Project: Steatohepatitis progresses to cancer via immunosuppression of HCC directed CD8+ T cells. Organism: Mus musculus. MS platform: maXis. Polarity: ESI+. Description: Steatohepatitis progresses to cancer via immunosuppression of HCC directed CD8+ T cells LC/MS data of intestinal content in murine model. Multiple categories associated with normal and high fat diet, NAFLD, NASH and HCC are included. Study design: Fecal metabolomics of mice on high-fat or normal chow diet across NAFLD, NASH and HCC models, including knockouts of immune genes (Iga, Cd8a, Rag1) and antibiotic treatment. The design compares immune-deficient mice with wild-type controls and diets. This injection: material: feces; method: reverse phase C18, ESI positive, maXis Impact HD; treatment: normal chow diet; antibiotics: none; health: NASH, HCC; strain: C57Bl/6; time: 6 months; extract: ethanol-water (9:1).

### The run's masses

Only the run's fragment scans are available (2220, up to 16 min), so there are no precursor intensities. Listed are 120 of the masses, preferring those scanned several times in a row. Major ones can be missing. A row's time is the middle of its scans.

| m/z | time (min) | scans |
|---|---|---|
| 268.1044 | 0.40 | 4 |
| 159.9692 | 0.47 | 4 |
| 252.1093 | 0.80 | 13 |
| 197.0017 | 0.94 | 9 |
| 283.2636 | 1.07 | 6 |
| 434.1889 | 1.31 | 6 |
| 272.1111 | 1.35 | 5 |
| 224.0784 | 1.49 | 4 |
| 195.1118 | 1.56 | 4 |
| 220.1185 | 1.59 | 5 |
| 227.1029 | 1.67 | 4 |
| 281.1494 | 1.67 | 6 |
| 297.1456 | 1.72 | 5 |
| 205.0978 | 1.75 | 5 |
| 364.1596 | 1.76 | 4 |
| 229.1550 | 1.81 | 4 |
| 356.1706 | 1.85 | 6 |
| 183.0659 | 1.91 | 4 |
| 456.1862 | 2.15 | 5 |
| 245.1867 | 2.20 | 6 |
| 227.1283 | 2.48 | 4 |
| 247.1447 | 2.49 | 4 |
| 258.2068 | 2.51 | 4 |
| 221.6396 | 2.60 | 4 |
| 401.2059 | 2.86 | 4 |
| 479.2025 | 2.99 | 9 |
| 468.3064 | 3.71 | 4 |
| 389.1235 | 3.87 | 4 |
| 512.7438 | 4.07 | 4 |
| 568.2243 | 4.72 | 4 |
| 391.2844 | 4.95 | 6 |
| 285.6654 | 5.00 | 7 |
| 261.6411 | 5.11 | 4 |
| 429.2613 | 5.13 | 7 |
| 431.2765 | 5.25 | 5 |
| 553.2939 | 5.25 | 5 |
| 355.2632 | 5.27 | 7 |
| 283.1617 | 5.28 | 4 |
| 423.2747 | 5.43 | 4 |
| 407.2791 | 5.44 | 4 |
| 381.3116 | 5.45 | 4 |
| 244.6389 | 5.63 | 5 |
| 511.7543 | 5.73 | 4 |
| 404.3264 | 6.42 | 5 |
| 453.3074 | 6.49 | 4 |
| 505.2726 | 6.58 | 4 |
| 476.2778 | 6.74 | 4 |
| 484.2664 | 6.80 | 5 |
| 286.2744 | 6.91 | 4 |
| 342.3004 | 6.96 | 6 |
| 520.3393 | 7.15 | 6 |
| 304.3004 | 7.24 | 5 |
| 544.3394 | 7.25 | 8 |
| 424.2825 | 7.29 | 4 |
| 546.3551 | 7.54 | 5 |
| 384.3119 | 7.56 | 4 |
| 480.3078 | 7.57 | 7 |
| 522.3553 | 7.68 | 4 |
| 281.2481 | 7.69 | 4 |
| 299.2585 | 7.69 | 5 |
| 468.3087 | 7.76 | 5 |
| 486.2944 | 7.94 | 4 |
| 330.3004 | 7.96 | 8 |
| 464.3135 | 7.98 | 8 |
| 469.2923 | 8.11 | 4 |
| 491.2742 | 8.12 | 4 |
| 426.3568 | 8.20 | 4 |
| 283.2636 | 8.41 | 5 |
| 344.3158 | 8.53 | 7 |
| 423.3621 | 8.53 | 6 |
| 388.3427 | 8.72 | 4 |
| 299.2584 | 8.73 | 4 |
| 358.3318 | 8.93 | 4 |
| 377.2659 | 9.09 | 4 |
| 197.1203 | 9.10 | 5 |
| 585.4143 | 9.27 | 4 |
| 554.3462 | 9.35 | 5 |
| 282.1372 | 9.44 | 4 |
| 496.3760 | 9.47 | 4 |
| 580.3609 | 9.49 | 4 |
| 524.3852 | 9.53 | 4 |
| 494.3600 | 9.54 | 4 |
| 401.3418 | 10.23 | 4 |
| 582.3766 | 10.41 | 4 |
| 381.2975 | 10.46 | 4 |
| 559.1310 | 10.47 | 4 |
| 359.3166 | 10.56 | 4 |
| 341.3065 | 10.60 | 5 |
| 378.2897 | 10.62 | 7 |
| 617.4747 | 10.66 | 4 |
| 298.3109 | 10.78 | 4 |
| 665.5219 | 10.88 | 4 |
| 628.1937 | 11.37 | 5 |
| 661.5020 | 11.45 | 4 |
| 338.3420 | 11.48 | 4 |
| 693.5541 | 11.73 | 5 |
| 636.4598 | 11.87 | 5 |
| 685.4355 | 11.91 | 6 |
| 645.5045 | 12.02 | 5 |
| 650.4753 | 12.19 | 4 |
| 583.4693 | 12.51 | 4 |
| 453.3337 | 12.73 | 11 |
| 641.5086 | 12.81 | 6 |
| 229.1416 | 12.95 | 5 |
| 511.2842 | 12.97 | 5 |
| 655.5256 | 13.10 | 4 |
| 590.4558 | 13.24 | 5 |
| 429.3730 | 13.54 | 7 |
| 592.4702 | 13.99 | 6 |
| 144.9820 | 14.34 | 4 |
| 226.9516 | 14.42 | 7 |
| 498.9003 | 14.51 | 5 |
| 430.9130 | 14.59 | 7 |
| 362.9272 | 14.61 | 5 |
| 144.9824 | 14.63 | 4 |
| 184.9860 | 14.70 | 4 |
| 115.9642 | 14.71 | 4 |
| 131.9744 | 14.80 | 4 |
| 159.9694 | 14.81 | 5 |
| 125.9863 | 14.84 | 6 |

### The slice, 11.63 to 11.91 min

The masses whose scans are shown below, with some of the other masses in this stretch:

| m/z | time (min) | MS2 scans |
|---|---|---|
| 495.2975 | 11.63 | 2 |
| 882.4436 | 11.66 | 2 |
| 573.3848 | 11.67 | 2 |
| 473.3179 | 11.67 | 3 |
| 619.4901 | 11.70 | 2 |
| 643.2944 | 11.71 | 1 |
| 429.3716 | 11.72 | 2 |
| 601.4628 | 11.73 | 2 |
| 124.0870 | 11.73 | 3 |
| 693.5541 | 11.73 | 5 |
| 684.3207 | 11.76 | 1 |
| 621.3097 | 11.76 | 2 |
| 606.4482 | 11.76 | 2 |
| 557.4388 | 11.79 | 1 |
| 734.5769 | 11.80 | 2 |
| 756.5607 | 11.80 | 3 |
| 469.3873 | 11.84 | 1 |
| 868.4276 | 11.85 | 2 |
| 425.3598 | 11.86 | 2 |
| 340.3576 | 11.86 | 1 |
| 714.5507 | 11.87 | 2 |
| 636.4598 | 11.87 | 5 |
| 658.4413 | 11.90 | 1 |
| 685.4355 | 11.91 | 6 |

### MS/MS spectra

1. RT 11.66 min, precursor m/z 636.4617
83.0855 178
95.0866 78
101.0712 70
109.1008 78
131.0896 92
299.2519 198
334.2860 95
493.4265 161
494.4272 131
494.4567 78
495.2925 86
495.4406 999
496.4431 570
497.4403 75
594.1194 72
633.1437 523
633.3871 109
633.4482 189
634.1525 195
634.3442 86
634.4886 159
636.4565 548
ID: Level 3: PE 28:0 | C33H66NO8P | [M+H]+.

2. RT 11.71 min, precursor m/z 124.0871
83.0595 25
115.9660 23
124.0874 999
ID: Tentative composition C6H10N3+. Estimated probability 0.51.

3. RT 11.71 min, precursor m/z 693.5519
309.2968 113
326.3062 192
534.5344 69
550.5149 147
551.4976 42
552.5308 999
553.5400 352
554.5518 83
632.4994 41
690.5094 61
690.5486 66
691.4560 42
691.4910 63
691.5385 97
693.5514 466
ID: Mass differences fit C2H8NO4P to 552.5308. Ion C37H78N2O7P+, likely [M+H]+ of C37H77N2O7P; structure open. Estimated probability 0.89. Likely class: Organic phosphoric acids and derivatives. A better scan would help confirm this.

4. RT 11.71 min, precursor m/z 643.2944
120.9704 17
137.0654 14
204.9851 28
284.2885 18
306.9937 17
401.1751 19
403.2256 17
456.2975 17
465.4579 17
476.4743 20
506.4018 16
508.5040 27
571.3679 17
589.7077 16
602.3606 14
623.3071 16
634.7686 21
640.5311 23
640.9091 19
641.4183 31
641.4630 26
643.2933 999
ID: Tentative composition C33H50NaO7P2+. Another ion of the same compound would help confirm this.

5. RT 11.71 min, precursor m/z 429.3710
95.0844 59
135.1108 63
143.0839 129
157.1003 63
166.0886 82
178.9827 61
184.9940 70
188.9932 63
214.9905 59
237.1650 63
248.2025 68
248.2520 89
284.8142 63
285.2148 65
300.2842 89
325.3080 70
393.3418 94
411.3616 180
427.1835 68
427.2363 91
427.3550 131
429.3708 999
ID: Mass differences fit H2O to 411.3616. Tentative composition C29H49O2+.

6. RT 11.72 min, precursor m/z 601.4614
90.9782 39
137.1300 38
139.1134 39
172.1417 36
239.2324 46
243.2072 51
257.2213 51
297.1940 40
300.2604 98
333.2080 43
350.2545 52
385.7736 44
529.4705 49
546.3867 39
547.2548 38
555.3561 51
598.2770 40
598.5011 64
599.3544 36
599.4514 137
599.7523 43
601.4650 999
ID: By mass alone: 139.1134 C9H15O+. Formula: undetermined. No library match.

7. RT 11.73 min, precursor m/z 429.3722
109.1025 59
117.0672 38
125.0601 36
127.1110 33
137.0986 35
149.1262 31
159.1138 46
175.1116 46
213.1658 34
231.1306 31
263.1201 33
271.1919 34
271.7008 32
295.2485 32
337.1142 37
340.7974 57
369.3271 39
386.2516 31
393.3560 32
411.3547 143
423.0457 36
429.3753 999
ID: Tentative composition C29H49O2+. A better scan would help confirm this.

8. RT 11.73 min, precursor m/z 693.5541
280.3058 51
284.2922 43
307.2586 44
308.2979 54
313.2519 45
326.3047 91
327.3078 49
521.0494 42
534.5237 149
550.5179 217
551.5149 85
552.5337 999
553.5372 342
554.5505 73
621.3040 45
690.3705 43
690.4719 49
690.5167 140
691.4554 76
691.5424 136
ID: Mass differences fit C2H8NO4P to 552.5337. Ion C37H78N2O7P+, likely [M+H]+ of C37H77N2O7P; structure open. Estimated probability 0.90. Likely class: Organic phosphoric acids and derivatives. A better scan would help confirm this.

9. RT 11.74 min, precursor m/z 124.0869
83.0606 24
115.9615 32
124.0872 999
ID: Ion formula C6H10N3+; adduct and structure open. A better scan would help confirm this.

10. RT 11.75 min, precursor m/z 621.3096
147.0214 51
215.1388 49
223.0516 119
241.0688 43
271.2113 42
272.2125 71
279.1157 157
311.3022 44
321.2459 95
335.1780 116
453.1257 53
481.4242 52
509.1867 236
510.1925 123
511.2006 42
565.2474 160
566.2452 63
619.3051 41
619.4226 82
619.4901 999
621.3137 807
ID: Mass differences fit C4H8 to 565.2474. Tentative composition C33H51O7P2+. A better scan would help confirm this.

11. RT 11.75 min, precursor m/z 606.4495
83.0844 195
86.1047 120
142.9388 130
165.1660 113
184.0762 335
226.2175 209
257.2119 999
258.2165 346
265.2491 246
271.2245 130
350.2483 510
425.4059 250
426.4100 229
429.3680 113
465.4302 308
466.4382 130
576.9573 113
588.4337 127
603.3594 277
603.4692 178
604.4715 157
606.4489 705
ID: Mass differences fit C2H8NO4P to 465.4302. Tentative composition C32H65NO7P+. Estimated probability 0.82. Likely class: Glycerophospholipids.

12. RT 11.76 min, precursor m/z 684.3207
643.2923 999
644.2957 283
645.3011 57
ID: Ranked ion formulas (unconfirmed): C33H50NO14+, score 0.11. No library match.

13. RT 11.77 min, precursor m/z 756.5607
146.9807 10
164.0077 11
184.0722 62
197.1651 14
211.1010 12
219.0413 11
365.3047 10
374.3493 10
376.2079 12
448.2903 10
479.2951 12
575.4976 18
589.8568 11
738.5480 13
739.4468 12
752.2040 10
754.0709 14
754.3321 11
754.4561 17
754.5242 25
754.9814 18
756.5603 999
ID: Mass differences fit H2O to 738.5480. Tentative composition C42H79NO8P+. A better scan would help confirm this.

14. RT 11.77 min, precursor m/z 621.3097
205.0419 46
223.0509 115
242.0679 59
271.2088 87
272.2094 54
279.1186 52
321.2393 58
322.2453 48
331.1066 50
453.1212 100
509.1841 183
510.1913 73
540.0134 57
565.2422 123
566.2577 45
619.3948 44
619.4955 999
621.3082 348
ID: Mass differences fit C4H8 to 565.2422. Tentative composition C33H51O7P2+. A better scan would help confirm this. Some main peaks are unassigned, so the spectrum may be mixed.

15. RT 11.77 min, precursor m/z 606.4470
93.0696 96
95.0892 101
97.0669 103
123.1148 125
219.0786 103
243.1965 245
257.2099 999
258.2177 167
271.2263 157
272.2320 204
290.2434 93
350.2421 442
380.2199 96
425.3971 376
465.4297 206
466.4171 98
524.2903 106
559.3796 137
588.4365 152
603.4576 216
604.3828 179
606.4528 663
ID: Mass differences fit H2O to 588.4365, C2H8NO4P to 465.4297. A weak lead: PE O-27:1, C32H64NO7P, [M+H]+. Estimated probability 0.64.

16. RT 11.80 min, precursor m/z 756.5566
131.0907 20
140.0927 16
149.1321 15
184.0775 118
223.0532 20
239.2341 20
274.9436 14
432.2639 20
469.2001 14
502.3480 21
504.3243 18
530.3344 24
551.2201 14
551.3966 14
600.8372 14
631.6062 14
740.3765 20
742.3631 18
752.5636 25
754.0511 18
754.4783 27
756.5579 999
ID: Ion formula C40H79NNaO10+; adduct and structure open. Another ion of the same compound would help confirm this.

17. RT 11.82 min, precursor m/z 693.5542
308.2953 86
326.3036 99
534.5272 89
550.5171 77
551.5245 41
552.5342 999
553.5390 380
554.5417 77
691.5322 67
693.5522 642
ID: Lipid PE-Cer 35:0;O3 (C37H77N2O7P, [M+H]+); chains and positions are not fixed. Estimated probability 0.91.

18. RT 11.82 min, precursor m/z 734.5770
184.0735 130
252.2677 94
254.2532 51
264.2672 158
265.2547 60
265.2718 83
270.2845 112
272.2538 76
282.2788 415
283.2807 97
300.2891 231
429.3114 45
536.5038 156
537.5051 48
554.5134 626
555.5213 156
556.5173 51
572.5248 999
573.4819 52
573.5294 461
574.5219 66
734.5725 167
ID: Ion C40H80NO10+, likely [M+H]+ of C40H79NO10; structure open. Estimated probability 0.97. Likely class: Sphingolipids.

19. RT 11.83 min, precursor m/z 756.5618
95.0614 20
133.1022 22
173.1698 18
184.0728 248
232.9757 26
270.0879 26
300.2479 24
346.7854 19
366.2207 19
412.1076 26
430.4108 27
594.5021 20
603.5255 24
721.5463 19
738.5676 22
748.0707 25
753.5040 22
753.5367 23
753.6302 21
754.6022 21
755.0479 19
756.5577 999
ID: Elutes with scan 18, and together they fit one molecule, C40H79NO10, as [M+H]+ there and [M+Na]+ here. From this scan alone: A weak lead: PC 34:3, C42H78NO8P, [M+H]+. A better scan would help confirm this. Estimated probability 0.61.

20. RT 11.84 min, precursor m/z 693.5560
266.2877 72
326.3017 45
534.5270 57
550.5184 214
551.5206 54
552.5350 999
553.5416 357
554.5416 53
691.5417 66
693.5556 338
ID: Mass differences fit C2H8NO4P to 552.5350. A weak lead: PE-Cer 35:0;O3, C37H77N2O7P, [M+H]+. Estimated probability 0.95.

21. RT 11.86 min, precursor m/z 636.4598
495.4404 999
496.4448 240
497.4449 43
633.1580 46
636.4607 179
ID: PE 28:0, C33H66NO8P, [M+H]+; phosphatidylethanolamine by its class-specific fragments.

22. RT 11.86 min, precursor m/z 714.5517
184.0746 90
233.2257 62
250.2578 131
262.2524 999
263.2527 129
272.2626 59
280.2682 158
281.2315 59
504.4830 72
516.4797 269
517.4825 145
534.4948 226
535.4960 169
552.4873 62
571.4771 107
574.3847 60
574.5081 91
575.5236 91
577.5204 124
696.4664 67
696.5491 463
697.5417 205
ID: A weak lead: HexCer 34:2;O3, C40H75NO9, [M+H]+. Estimated probability 0.57.

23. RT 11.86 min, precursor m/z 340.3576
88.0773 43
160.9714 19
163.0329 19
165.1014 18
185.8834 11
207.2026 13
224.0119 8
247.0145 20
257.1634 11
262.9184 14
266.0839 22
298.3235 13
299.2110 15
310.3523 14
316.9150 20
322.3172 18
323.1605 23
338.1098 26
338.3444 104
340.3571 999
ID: Tentative composition C22H46NO+. A better scan would help confirm this.

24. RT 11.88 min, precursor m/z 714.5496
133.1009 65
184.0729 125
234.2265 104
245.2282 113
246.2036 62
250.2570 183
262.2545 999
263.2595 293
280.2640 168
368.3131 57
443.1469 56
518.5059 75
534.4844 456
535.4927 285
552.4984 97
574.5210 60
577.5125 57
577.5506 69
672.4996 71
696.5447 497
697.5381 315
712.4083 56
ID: Mass differences fit C6H12O6 to 534.4844. A weak lead: HexCer 34:2;O3, C40H75NO9, [M+H]+. Estimated probability 0.57.

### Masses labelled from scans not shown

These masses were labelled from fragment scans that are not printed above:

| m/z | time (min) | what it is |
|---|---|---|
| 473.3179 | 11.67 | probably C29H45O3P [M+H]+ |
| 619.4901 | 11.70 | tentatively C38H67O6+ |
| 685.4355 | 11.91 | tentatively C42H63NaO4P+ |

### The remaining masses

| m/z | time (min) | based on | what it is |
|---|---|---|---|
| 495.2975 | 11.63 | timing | probably [M+Na]+ of the molecule that gives 473.3179 (C29H45O3P) |
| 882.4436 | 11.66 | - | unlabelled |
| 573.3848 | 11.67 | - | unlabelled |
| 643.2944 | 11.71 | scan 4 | tentatively C33H50NaO7P2+ |
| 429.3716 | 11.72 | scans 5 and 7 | tentatively C29H49O2+ |
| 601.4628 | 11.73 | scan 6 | unlabelled |
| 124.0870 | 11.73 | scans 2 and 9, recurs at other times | tentatively C6H10N3+ (perhaps background, or a peak's tail) |
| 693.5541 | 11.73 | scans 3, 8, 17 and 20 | PE-Cer 35:0;O3, C37H77N2O7P [M+H]+ |
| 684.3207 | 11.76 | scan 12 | unlabelled |
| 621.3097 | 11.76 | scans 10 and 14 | tentatively C33H51O7P2+ |
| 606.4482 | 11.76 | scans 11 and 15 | tentatively PE O-27:1, C32H64NO7P [M+H]+ |
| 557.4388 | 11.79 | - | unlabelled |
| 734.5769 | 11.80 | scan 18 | probably C40H79NO10 [M+H]+ |
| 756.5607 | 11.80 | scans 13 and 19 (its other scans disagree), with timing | tentatively PC 34:3, C42H78NO8P [M+H]+, though it may just be [M+Na]+ of the molecule that gives 734.5769 (C40H79NO10) |
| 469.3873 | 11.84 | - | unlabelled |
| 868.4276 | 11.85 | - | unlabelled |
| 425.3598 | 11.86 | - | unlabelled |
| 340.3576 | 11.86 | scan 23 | tentatively C22H46NO+ |
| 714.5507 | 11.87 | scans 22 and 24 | tentatively HexCer 34:2;O3, C40H75NO9 [M+H]+ |
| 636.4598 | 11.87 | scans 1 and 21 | PE 28:0, C33H66NO8P [M+H]+ |
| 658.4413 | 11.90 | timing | probably [M+Na]+ of the molecule that gives 636.4598 (PE 28:0) |

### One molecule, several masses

- At 11.67 min, 2 masses probably come from one molecule, C29H45O3P: 473.3179 [M+H]+ and 495.2975 [M+Na]+.
- At 11.87 min, 2 masses probably come from one molecule, PE 28:0 (C33H66NO8P): 636.4598 [M+H]+ and 658.4413 [M+Na]+.